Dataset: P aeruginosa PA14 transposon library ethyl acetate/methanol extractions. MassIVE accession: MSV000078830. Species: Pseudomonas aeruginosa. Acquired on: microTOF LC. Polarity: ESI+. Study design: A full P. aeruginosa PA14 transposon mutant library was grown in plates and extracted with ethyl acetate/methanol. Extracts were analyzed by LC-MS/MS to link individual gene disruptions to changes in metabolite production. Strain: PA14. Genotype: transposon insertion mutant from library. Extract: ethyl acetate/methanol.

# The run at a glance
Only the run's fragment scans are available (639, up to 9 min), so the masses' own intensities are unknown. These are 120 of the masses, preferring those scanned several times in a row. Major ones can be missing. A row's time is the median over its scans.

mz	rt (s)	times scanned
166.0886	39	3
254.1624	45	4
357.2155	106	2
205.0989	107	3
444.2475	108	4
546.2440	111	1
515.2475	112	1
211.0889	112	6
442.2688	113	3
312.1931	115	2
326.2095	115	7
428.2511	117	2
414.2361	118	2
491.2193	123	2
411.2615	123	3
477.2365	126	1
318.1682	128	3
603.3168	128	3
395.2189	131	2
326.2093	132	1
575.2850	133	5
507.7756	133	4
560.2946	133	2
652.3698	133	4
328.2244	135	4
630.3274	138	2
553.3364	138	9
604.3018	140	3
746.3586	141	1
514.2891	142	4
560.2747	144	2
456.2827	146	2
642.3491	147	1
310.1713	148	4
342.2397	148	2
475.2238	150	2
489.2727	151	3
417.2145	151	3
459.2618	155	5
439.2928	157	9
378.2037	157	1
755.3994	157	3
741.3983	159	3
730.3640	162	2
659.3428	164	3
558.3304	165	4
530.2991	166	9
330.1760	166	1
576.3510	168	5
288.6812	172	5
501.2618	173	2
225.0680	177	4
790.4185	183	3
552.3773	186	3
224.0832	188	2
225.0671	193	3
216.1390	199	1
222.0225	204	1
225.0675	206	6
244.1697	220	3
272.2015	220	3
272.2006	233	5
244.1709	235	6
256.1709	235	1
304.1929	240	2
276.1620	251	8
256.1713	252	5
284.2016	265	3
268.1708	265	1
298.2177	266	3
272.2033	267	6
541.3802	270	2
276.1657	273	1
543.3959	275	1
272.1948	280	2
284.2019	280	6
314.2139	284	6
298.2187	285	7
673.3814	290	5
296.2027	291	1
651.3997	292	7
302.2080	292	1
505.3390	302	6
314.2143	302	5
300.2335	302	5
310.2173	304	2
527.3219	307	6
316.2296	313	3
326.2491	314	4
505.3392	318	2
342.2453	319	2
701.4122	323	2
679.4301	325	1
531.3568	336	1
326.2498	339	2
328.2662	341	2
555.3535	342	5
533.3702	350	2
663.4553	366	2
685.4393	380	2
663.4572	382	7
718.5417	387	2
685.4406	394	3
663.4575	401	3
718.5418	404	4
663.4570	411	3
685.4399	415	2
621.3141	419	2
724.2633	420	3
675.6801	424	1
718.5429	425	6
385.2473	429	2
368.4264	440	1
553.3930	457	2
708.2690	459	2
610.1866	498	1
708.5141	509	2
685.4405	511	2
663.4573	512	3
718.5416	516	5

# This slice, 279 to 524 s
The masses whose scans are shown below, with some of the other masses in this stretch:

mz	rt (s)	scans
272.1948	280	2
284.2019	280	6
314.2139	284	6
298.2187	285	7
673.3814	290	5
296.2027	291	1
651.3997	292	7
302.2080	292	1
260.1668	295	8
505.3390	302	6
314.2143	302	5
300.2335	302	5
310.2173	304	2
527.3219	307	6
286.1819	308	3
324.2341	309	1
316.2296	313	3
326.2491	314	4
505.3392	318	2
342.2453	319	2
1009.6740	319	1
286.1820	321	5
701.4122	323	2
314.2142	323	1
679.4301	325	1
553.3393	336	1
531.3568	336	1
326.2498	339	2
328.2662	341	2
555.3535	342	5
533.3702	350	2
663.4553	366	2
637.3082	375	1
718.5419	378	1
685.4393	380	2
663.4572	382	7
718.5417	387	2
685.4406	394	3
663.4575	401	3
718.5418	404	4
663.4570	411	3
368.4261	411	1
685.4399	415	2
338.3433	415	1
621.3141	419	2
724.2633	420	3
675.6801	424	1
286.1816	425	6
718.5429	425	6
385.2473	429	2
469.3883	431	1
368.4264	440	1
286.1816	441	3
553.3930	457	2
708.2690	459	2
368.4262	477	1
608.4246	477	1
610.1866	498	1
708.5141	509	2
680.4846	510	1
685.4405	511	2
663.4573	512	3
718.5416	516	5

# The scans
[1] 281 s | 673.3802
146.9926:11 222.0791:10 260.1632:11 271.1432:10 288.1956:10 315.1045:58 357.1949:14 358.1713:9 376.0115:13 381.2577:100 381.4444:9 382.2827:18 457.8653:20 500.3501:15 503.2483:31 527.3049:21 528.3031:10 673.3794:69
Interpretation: [M+Na]+ of C32H58O13; a weak lead is Rha-Rha-C10-C10, CCCCCCCC(CC(=O)O)OC(=O)CC(CCCCCCC)OC1OC(C)C(O)C(O)C1OC1OC(C)C(O)C(O)C1O or something close to it. Estimated probability 0.61. Likely class: Fatty Acyls. A better scan would help confirm this.
Peak assignments:
  m/z 146.9926 C4H3O6+
  m/z 357.1949 C18H29O7+
  m/z 381.2577 C20H38NaO5+
  m/z 527.3049 C24H47O12+
  m/z 673.3794 C32H58NaO13+ (precursor)

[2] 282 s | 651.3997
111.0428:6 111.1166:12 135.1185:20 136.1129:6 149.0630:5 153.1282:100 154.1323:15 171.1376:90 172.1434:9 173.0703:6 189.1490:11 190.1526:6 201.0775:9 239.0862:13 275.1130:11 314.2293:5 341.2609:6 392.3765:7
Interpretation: Elutes with scan 1, and the two masses fit one molecule, C32H58O13, as [M+Na]+ there and [M+H]+ here. That would make the ion C32H59O13+.
Ranked candidates for C32H58O13 [M+H]+:
  Rha-Rha-C10-C10, CCCCCCCC(CC(=O)O)OC(=O)CC(CCCCCCC)OC1OC(C)C(O)C(O)C1OC1OC(C)C(O)C(O)C1O 0.49
  CCCCCCCC(CC(=O)O)OC(=O)CC(CCCCCCC)OC1OC(C)C(O)C(OC2OC(C)C(O)C(O)C2O)C1O 0.10
  none of these 0.41
Peak assignments:
  m/z 111.0428 C6H7O2+
  m/z 111.1166 C8H15+
  m/z 135.1185 C10H15+
  m/z 153.1282 C10H17O+
  m/z 171.1376 C10H19O2+
  m/z 189.1490 C10H21O3+
  m/z 201.0775 C9H13O5+
  m/z 239.0862 C19H11+
  m/z 275.1130 C12H19O7+

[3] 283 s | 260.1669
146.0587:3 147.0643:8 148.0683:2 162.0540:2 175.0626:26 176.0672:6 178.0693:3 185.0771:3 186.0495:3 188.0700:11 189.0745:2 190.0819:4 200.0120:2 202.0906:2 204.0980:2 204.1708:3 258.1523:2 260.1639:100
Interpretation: Tentatively 2-heptyl-3-hydroxy-4(1H)-Quinolone, CCCCCCCc1nc2ccccc2c(O)c1O (C16H21NO2, [M+H]+). Estimated probability 0.67.
Ranked candidates for C16H21NO2 [M+H]+:
  2-heptyl-3-hydroxy-4(1H)-Quinolone, CCCCCCCc1nc2ccccc2c(O)c1O 0.67
  none of these 0.33
Peak assignments:
  m/z 146.0587 C9H8NO+
  m/z 162.0540 C9H8NO2+ (C7H14 lost)
  m/z 188.0700 C11H10NO2+ (C5H12 lost)
  m/z 260.1639 C16H22NO2+ (precursor)

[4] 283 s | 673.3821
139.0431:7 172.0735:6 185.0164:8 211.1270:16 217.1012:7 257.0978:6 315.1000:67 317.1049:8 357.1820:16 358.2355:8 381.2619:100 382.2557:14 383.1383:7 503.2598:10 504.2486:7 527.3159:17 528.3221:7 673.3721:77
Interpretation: [M+Na]+ of C32H58O13; a weak lead is Rha-Rha-C10-C10, CCCCCCCC(CC(=O)O)OC(=O)CC(CCCCCCC)OC1OC(C)C(O)C(O)C1OC1OC(C)C(O)C(O)C1O or something close to it. Estimated probability 0.60. Likely class: Fatty Acyls.
Peak assignments:
  m/z 527.3159 C26H48NaO9+
  m/z 673.3721 C32H58NaO13+ (precursor)

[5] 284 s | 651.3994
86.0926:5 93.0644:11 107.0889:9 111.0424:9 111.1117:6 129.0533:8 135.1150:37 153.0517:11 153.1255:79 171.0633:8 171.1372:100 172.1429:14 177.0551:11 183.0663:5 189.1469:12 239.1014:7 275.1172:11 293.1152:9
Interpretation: Comes out with scan 1, and together they fit one molecule, C32H58O13, as [M+Na]+ there and [M+H]+ here. The ion is then C32H59O13+.
Ranked candidates for C32H58O13 [M+H]+:
  Rha-Rha-C10-C10, CCCCCCCC(CC(=O)O)OC(=O)CC(CCCCCCC)OC1OC(C)C(O)C(O)C1OC1OC(C)C(O)C(O)C1O 0.50
  CCCCCCCC(CC(=O)O)OC(=O)CC(CCCCCCC)OC1OC(C)C(O)C(OC2OC(C)C(O)C(O)C2O)C1O 0.08
  none of these 0.42
Peak assignments:
  m/z 111.0424 C6H7O2+
  m/z 129.0533 C6H9O3+
  m/z 135.1150 C10H15+
  m/z 153.1255 C10H17O+
  m/z 171.0633 C8H11O4+
  m/z 171.1372 C10H19O2+
  m/z 177.0551 C10H9O3+
  m/z 183.0663 C9H11O4+
  m/z 189.1469 C10H21O3+
  m/z 293.1152 C19H17O3+

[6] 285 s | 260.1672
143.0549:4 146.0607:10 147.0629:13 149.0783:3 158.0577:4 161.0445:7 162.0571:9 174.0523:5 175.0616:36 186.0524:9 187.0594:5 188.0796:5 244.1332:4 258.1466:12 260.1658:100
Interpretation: Ion formula probably C16H22NO2+. A better scan would help confirm this.

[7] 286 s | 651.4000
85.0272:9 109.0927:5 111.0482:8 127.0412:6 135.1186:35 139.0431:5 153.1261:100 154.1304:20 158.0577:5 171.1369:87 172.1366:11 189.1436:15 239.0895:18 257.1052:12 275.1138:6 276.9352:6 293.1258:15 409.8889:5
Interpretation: Appears at about the same time as scan 1, and together they fit one molecule, C32H58O13, as [M+Na]+ there and [M+H]+ here. The ion is then C32H59O13+.
Ranked candidates for C32H58O13 [M+H]+:
  Rha-Rha-C10-C10, CCCCCCCC(CC(=O)O)OC(=O)CC(CCCCCCC)OC1OC(C)C(O)C(O)C1OC1OC(C)C(O)C(O)C1O 0.50
  CCCCCCCC(CC(=O)O)OC(=O)CC(CCCCCCC)OC1OC(C)C(O)C(OC2OC(C)C(O)C(O)C2O)C1O 0.08
  none of these 0.42
Peak assignments:
  m/z 85.0272 C4H5O2+
  m/z 135.1186 C10H15+
  m/z 153.1261 C10H17O+
  m/z 171.1369 C10H19O2+
  m/z 239.0895 C12H15O5+
  m/z 275.1138 C12H19O7+
  m/z 293.1258 C12H21O8+

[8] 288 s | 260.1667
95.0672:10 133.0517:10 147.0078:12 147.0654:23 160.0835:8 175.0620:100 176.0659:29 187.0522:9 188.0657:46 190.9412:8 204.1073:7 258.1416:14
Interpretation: Ion formula probably C16H22NO2+. A better scan would help confirm this.

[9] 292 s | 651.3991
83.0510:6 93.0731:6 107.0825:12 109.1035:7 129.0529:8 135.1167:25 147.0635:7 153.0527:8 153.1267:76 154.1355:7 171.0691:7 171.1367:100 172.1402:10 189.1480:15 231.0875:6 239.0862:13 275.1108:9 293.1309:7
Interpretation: Elutes with scan 1, and the two masses fit one molecule, C32H58O13, as [M+Na]+ there and [M+H]+ here. So this ion is probably C32H59O13+.
Peak assignments:
  m/z 129.0529 C6H9O3+
  m/z 135.1167 C10H15+
  m/z 147.0635 C6H11O4+
  m/z 153.0527 C8H9O3+
  m/z 153.1267 C10H17O+
  m/z 171.1367 C10H19O2+
  m/z 189.1480 C10H21O3+
  m/z 231.0875 C10H15O6+
  m/z 239.0862 C19H11+
  m/z 275.1108 C12H19O7+
  m/z 293.1309 C23H17+

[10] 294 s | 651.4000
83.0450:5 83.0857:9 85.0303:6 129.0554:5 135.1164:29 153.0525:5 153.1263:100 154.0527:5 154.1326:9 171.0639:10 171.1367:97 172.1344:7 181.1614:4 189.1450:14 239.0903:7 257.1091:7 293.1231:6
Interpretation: This mass peaks at the same time as that of scan 1, and together they fit one molecule, C32H58O13, as [M+Na]+ there and [M+H]+ here. The ion is then C32H59O13+.
Peak assignments:
  m/z 83.0857 C6H11+
  m/z 85.0303 C4H5O2+
  m/z 129.0554 C6H9O3+
  m/z 135.1164 C10H15+
  m/z 153.1263 C10H17O+
  m/z 171.0639 C8H11O4+
  m/z 171.1367 C10H19O2+
  m/z 239.0903 C12H15O5+
  m/z 293.1231 C12H21O8+

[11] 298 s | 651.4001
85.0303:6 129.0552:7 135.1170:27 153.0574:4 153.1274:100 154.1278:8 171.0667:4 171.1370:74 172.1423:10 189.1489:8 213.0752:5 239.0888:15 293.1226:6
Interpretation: This mass peaks at the same time as that of scan 1, and together they fit one molecule, C32H58O13, as [M+Na]+ there and [M+H]+ here. The ion is then C32H59O13+.
Peak assignments:
  m/z 129.0552 C6H9O3+
  m/z 135.1170 C10H15+
  m/z 153.1274 C10H17O+
  m/z 171.0667 C8H11O4+
  m/z 171.1370 C10H19O2+
  m/z 189.1489 C10H21O3+
  m/z 213.0752 C10H13O5+
  m/z 239.0888 C12H15O5+
  m/z 293.1226 C12H21O8+

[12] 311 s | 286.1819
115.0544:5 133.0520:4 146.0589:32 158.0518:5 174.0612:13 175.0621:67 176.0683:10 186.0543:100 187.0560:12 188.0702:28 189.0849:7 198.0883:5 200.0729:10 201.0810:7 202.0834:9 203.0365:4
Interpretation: Likely formula C18H23NO2 ([M+H]+, ion C18H24NO2+). Estimated probability 0.93. Likely class: Quinolines and derivatives.
Peak assignments:
  m/z 115.0544 C9H7+
  m/z 146.0589 C9H8NO+
  m/z 186.0543 C11H8NO2+
  m/z 188.0702 C11H10NO2+ (C7H14 lost)
  m/z 200.0729 C12H10NO2+ (C6H14 lost)

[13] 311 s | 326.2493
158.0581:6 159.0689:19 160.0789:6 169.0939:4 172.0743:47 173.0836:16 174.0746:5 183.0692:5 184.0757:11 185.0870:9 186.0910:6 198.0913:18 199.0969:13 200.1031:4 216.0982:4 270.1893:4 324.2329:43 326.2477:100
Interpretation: Likely formula C22H31NO ([M+H]+, ion C22H32NO+). Estimated probability 0.96. Likely class: Quinolines and derivatives.
Peak assignments:
  m/z 158.0581 C10H8NO+
  m/z 172.0743 C11H10NO+
  m/z 184.0757 C12H10NO+
  m/z 186.0910 C12H12NO+
  m/z 198.0913 C13H12NO+
  m/z 326.2477 C22H32NO+ (precursor)

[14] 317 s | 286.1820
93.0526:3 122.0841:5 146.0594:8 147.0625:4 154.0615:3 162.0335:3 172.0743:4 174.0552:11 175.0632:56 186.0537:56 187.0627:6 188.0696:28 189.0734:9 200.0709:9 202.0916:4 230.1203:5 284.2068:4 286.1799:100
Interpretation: Likely formula C18H23NO2 ([M+H]+, ion C18H24NO2+). Estimated probability 0.94. Likely class: Quinolines and derivatives.
Peak assignments:
  m/z 146.0594 C9H8NO+
  m/z 172.0743 C11H10NO+
  m/z 174.0552 C10H8NO2+
  m/z 186.0537 C11H8NO2+
  m/z 188.0696 C11H10NO2+ (C7H14 lost)
  m/z 200.0709 C12H10NO2+ (C6H14 lost)
  m/z 286.1799 C18H24NO2+ (precursor)

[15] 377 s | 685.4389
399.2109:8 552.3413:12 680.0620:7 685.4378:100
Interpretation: C42H63O4P, seen as [M+Na]+; assigned to Tris(2,4-di-tert-butylphenyl)phosphate, CC(C)(C)c1ccc(OP(=O)(Oc2ccc(C(C)(C)C)cc2C(C)(C)C)Oc2ccc(C(C)(C)C)cc2C(C)(C)C)c(C(C)(C)C)c1. Estimated probability 0.93. Likely class: Organic phosphoric acids and derivatives. Another ion of the same compound would help confirm this.
Peak assignments:
  m/z 399.2109 C24H32O3P+
  m/z 685.4378 C42H63NaO4P+ (precursor)

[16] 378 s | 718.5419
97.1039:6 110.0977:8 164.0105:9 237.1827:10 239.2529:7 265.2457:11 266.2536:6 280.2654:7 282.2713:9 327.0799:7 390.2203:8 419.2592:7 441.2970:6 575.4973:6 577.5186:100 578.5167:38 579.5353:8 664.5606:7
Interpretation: Likely formula C39H76NO8P ([M+H]+, ion C39H77NO8P+). Estimated probability 0.95. Likely class: Glycerophospholipids.
Peak assignments:
  m/z 110.0977 C7H12N+
  m/z 164.0105 C4H7NO4P+
  m/z 237.1827 C15H25O2+
  m/z 280.2654 C18H34NO+
  m/z 441.2970 C21H46O7P+
  m/z 577.5186 C37H69O4+
  m/z 578.5167 C36H68NO4+
  m/z 579.5353 C37H71O4+

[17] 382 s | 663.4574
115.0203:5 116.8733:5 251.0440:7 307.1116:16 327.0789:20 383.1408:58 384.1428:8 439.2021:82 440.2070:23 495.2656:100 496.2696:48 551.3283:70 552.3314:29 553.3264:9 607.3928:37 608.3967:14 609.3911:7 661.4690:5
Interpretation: Appears at about the same time as scan 15, and the two masses fit one molecule, C42H63O4P, as [M+Na]+ there and [M+H]+ here. Likely Tris(2,4-di-tert-butylphenyl)phosphate, CC(C)(C)c1ccc(OP(=O)(Oc2ccc(C(C)(C)C)cc2C(C)(C)C)Oc2ccc(C(C)(C)C)cc2C(C)(C)C)c(C(C)(C)C)c1 (C42H63O4P, [M+H]+). Estimated probability 0.83. Likely class: Organic phosphoric acids and derivatives.
Ranked candidates for C42H63O4P [M+H]+:
  Tris(2,4-di-tert-butylphenyl)phosphate, CC(C)(C)c1ccc(OP(=O)(Oc2ccc(C(C)(C)C)cc2C(C)(C)C)Oc2ccc(C(C)(C)C)cc2C(C)(C)C)c(C(C)(C)C)c1 0.83
  none of these 0.17
Peak assignments:
  m/z 251.0440 C12H12O4P+
  m/z 383.1408 C22H24O4P+
  m/z 439.2021 C26H32O4P+
  m/z 495.2656 C30H40O4P+
  m/z 551.3283 C34H48O4P+
  m/z 607.3928 C38H56O4P+ (C4H8 lost)

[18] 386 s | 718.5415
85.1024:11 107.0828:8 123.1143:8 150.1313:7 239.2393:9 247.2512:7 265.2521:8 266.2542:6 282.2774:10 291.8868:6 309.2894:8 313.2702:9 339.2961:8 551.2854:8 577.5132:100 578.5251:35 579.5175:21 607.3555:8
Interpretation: Likely formula C39H76NO8P ([M+H]+, ion C39H77NO8P+). Estimated probability 0.92. Likely class: Glycerophospholipids.
Peak assignments:
  m/z 85.1024 C6H13+
  m/z 239.2393 C16H31O+
  m/z 265.2521 C18H33O+
  m/z 282.2774 C18H36NO+
  m/z 313.2702 C19H37O3+
  m/z 578.5251 C33H73NO4P+

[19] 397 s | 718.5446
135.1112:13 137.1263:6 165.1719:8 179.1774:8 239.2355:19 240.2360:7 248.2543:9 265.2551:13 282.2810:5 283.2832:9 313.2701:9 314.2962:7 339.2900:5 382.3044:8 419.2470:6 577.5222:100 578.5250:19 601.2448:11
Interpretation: The ion is C39H77NO8P+. Estimated probability 0.95. Likely class: Glycerophospholipids.
Peak assignments:
  m/z 179.1774 C13H23+
  m/z 239.2355 C16H31O+
  m/z 265.2551 C18H33O+
  m/z 282.2810 C18H36NO+
  m/z 313.2701 C19H37O3+
  m/z 339.2900 C21H39O3+
  m/z 382.3044 C19H45NO4P+
  m/z 577.5222 C37H69O4+

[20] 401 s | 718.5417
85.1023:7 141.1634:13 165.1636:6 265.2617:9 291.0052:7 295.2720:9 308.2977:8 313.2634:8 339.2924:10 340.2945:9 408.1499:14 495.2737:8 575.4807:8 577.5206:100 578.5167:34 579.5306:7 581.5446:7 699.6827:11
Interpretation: Likely formula C39H76NO8P ([M+H]+, ion C39H77NO8P+). Estimated probability 0.98. Likely class: Glycerophospholipids.
Peak assignments:
  m/z 85.1023 C6H13+
  m/z 141.1634 C10H21+
  m/z 165.1636 C12H21+
  m/z 308.2977 C20H38NO+
  m/z 575.4807 C33H68O5P+
  m/z 577.5206 C37H69O4+
  m/z 578.5167 C36H68NO4+

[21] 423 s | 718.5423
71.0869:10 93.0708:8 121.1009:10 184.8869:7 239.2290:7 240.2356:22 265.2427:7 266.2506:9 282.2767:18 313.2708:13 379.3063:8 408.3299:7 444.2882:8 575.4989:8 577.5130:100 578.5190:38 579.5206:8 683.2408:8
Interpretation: The ion is C39H77NO8P+. Estimated probability 0.98. Likely class: Glycerophospholipids.
Peak assignments:
  m/z 71.0869 C5H11+
  m/z 93.0708 C7H9+
  m/z 121.1009 C9H13+
  m/z 266.2506 C17H32NO+
  m/z 282.2767 C18H36NO+
  m/z 313.2708 C19H37O3+
  m/z 444.2882 C23H43NO5P+

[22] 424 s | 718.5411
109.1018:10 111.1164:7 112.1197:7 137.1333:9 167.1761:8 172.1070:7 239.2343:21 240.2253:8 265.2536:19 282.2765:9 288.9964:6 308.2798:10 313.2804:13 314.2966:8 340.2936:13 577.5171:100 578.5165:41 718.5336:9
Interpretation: Likely formula C39H76NO8P ([M+H]+, ion C39H77NO8P+). Estimated probability 0.98. Likely class: Glycerophospholipids.
Peak assignments:
  m/z 109.1018 C8H13+
  m/z 111.1164 C8H15+
  m/z 137.1333 C10H17+
  m/z 239.2343 C16H31O+
  m/z 265.2536 C18H33O+
  m/z 282.2765 C18H36NO+
  m/z 577.5171 C37H69O4+
  m/z 578.5165 C36H68NO4+
  m/z 718.5336 C39H77NO8P+ (precursor)

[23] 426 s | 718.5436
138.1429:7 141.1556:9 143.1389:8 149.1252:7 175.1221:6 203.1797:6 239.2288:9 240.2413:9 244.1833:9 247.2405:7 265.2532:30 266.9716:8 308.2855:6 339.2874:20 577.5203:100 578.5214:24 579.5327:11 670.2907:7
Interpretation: The ion is C39H77NO8P+. Estimated probability 0.96. Likely class: Glycerophospholipids.
Peak assignments:
  m/z 203.1797 C15H23+
  m/z 247.2405 C18H31+
  m/z 265.2532 C18H33O+
  m/z 339.2874 C21H39O3+
  m/z 577.5203 C37H69O4+

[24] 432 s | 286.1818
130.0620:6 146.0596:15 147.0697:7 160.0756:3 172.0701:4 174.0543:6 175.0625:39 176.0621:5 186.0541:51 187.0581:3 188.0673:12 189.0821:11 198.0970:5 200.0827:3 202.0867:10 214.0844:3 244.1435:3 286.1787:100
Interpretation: Likely formula C18H23NO2 ([M+H]+, ion C18H24NO2+). Estimated probability 0.93. Likely class: Quinolines and derivatives.
Peak assignments:
  m/z 146.0596 C9H8NO+
  m/z 160.0756 C10H10NO+
  m/z 174.0543 C10H8NO2+
  m/z 186.0541 C11H8NO2+
  m/z 202.0867 C12H12NO2+ (C6H12 lost)
  m/z 214.0844 C13H12NO2+ (C5H12 lost)
  m/z 286.1787 C18H24NO2+ (precursor)

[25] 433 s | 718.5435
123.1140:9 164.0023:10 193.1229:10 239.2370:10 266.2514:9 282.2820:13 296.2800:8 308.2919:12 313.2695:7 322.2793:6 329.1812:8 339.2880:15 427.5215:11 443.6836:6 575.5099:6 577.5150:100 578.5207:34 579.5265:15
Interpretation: The ion is C39H77NO8P+. Estimated probability 1.00. Likely class: Glycerophospholipids.
Peak assignments:
  m/z 193.1229 C12H17O2+
  m/z 239.2370 C16H31O+
  m/z 282.2820 C18H36NO+
  m/z 308.2919 C20H38NO+
  m/z 339.2880 C21H39O3+
  m/z 577.5150 C37H69O4+

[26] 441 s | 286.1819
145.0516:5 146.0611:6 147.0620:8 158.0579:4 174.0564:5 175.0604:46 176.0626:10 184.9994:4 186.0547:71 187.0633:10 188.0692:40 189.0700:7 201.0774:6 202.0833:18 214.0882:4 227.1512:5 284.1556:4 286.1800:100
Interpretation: Likely formula C18H23NO2 ([M+H]+, ion C18H24NO2+). Estimated probability 0.94. Likely class: Quinolines and derivatives.
Peak assignments:
  m/z 146.0611 C9H8NO+
  m/z 174.0564 C10H8NO2+
  m/z 186.0547 C11H8NO2+
  m/z 188.0692 C11H10NO2+ (C7H14 lost)
  m/z 214.0882 C13H12NO2+ (C5H12 lost)
  m/z 286.1800 C18H24NO2+ (precursor)

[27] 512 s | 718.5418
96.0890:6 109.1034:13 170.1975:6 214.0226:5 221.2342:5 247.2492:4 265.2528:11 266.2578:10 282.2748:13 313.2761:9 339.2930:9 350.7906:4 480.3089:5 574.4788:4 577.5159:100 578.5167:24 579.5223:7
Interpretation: The ion is C39H77NO8P+. Estimated probability 1.00. Likely class: Glycerophospholipids.
Peak assignments:
  m/z 265.2528 C18H33O+
  m/z 480.3089 C23H47NO7P+
  m/z 577.5159 C37H69O4+

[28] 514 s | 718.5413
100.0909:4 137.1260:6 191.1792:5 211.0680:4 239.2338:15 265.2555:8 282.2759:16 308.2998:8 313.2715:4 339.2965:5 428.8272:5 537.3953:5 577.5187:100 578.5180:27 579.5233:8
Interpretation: Likely formula C39H76NO8P ([M+H]+, ion C39H77NO8P+). Estimated probability 0.91. Likely class: Glycerophospholipids.
Peak assignments:
  m/z 191.1792 C14H23+
  m/z 265.2555 C18H33O+
  m/z 282.2759 C18H36NO+
  m/z 313.2715 C19H37O3+
  m/z 537.3953 C28H58O7P+
  m/z 577.5187 C37H69O4+
  m/z 578.5180 C36H68NO4+

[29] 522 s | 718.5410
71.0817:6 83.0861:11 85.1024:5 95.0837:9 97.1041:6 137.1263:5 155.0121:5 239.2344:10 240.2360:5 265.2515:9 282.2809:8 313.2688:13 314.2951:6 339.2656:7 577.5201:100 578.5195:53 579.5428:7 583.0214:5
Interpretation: The ion is C39H77NO8P+. Estimated probability 1.00. Likely class: Glycerophospholipids.
Peak assignments:
  m/z 83.0861 C6H11+
  m/z 85.1024 C6H13+
  m/z 95.0837 C7H11+
  m/z 239.2344 C16H31O+
  m/z 265.2515 C18H33O+
  m/z 282.2809 C18H36NO+
  m/z 577.5201 C37H69O4+

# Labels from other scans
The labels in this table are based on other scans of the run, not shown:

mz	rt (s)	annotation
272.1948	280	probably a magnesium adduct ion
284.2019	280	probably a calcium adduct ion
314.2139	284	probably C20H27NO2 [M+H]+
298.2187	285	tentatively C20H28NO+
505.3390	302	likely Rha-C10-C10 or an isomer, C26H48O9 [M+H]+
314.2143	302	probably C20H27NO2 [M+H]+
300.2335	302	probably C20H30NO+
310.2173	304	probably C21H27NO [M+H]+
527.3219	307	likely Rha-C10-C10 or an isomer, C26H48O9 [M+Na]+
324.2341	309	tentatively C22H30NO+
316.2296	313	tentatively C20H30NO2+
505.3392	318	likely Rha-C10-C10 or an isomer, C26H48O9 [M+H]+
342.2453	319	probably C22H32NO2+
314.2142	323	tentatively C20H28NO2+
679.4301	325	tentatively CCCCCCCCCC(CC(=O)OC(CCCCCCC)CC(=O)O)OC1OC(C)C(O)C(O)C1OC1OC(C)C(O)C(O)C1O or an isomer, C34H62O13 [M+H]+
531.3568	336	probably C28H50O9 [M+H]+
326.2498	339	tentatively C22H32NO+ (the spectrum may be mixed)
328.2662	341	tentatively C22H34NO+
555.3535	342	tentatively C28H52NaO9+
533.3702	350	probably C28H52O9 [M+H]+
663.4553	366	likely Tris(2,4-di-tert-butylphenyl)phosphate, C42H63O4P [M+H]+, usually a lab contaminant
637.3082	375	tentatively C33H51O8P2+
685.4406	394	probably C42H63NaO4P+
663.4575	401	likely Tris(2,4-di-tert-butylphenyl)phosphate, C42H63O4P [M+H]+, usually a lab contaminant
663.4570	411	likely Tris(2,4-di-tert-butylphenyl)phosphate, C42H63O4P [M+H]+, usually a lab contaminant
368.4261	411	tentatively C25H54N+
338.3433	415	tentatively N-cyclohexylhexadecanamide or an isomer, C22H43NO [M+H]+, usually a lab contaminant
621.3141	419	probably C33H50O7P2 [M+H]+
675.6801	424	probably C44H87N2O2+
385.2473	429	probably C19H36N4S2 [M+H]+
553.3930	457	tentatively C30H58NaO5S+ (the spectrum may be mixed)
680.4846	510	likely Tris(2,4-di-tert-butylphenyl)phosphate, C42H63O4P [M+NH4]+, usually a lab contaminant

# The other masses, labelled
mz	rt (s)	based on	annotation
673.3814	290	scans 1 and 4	tentatively Rha-Rha-C10-C10 or an isomer, C32H58O13 [M+Na]+
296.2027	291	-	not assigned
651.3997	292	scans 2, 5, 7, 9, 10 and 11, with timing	probably [M+H]+ of the molecule that gives 673.3814 (tentatively Rha-Rha-C10-C10 or an isomer)
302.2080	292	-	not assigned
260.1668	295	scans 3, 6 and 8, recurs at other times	tentatively 2-heptyl-3-hydroxy-4(1H)-Quinolone, C16H21NO2 [M+H]+ (perhaps background, or a peak's tail)
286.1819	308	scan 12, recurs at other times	probably C18H23NO2 [M+H]+ (perhaps background, or a peak's tail)
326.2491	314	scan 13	probably C22H31NO [M+H]+
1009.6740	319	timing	probably [2M+H]+ of the molecule that gives 505.3392 (likely Rha-C10-C10 or an isomer)
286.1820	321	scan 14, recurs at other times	probably C18H23NO2 [M+H]+ (perhaps background, or a peak's tail)
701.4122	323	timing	probably [M+Na]+ of the molecule that gives 679.4301 (C34H62O13)
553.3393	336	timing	probably [M+Na]+ of the molecule that gives 531.3568 (C28H50O9)
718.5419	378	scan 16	probably C39H76NO8P [M+H]+
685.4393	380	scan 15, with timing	probably [M+Na]+ of the molecule that gives 663.4572 (likely Tris(2,4-di-tert-butylphenyl)phosphate), usually a lab contaminant
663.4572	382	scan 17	likely Tris(2,4-di-tert-butylphenyl)phosphate, C42H63O4P [M+H]+, usually a lab contaminant
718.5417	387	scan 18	probably C39H76NO8P [M+H]+
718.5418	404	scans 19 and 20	probably C39H76NO8P [M+H]+
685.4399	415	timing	probably [M+Na]+ of the molecule that gives 663.4570 (likely Tris(2,4-di-tert-butylphenyl)phosphate), usually a lab contaminant
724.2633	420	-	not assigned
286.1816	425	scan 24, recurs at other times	probably C18H23NO2 [M+H]+ (perhaps background, or a peak's tail)
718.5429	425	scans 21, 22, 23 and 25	probably C39H76NO8P [M+H]+
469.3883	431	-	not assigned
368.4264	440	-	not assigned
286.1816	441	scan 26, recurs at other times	probably C18H23NO2 [M+H]+ (perhaps background, or a peak's tail)
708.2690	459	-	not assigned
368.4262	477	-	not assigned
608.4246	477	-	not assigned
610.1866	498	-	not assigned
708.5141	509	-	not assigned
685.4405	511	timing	probably [M+Na]+ of the molecule that gives 680.4846 (likely Tris(2,4-di-tert-butylphenyl)phosphate), usually a lab contaminant
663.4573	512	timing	probably [M+H]+ of the molecule that gives 680.4846 (likely Tris(2,4-di-tert-butylphenyl)phosphate), usually a lab contaminant
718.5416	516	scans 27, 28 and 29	probably C39H76NO8P [M+H]+

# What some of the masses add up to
- At 290 s, 2 masses probably come from one molecule, tentatively Rha-Rha-C10-C10 or an isomer (C32H58O13): 673.3814 [M+Na]+ and 651.3997 [M+H]+.
- At 318 s, 2 masses probably come from one molecule, likely Rha-C10-C10 or an isomer (C26H48O9): 505.3392 [M+H]+ and 1009.6740 [2M+H]+.
- At 325 s, 2 masses probably come from one molecule, tentatively CCCCCCCCCC(CC(=O)OC(CCCCCCC)CC(=O)O)OC1OC(C)C(O)C(O)C1OC1OC(C)C(O)C(O)C1O or an isomer (C34H62O13): 679.4301 [M+H]+ and 701.4122 [M+Na]+.
- At 336 s, 2 masses probably come from one molecule, C28H50O9: 531.3568 [M+H]+ and 553.3393 [M+Na]+.
- At 382 s, 2 masses probably come from one molecule, likely Tris(2,4-di-tert-butylphenyl)phosphate (C42H63O4P), usually a lab contaminant: 663.4572 [M+H]+ and 685.4393 [M+Na]+.
- At 411 s, 2 masses probably come from one molecule, likely Tris(2,4-di-tert-butylphenyl)phosphate (C42H63O4P), usually a lab contaminant: 663.4570 [M+H]+ and 685.4399 [M+Na]+.
- At 510 s, 3 masses probably come from one molecule, likely Tris(2,4-di-tert-butylphenyl)phosphate (C42H63O4P), usually a lab contaminant: 680.4846 [M+NH4]+, 663.4573 [M+H]+ and 685.4405 [M+Na]+.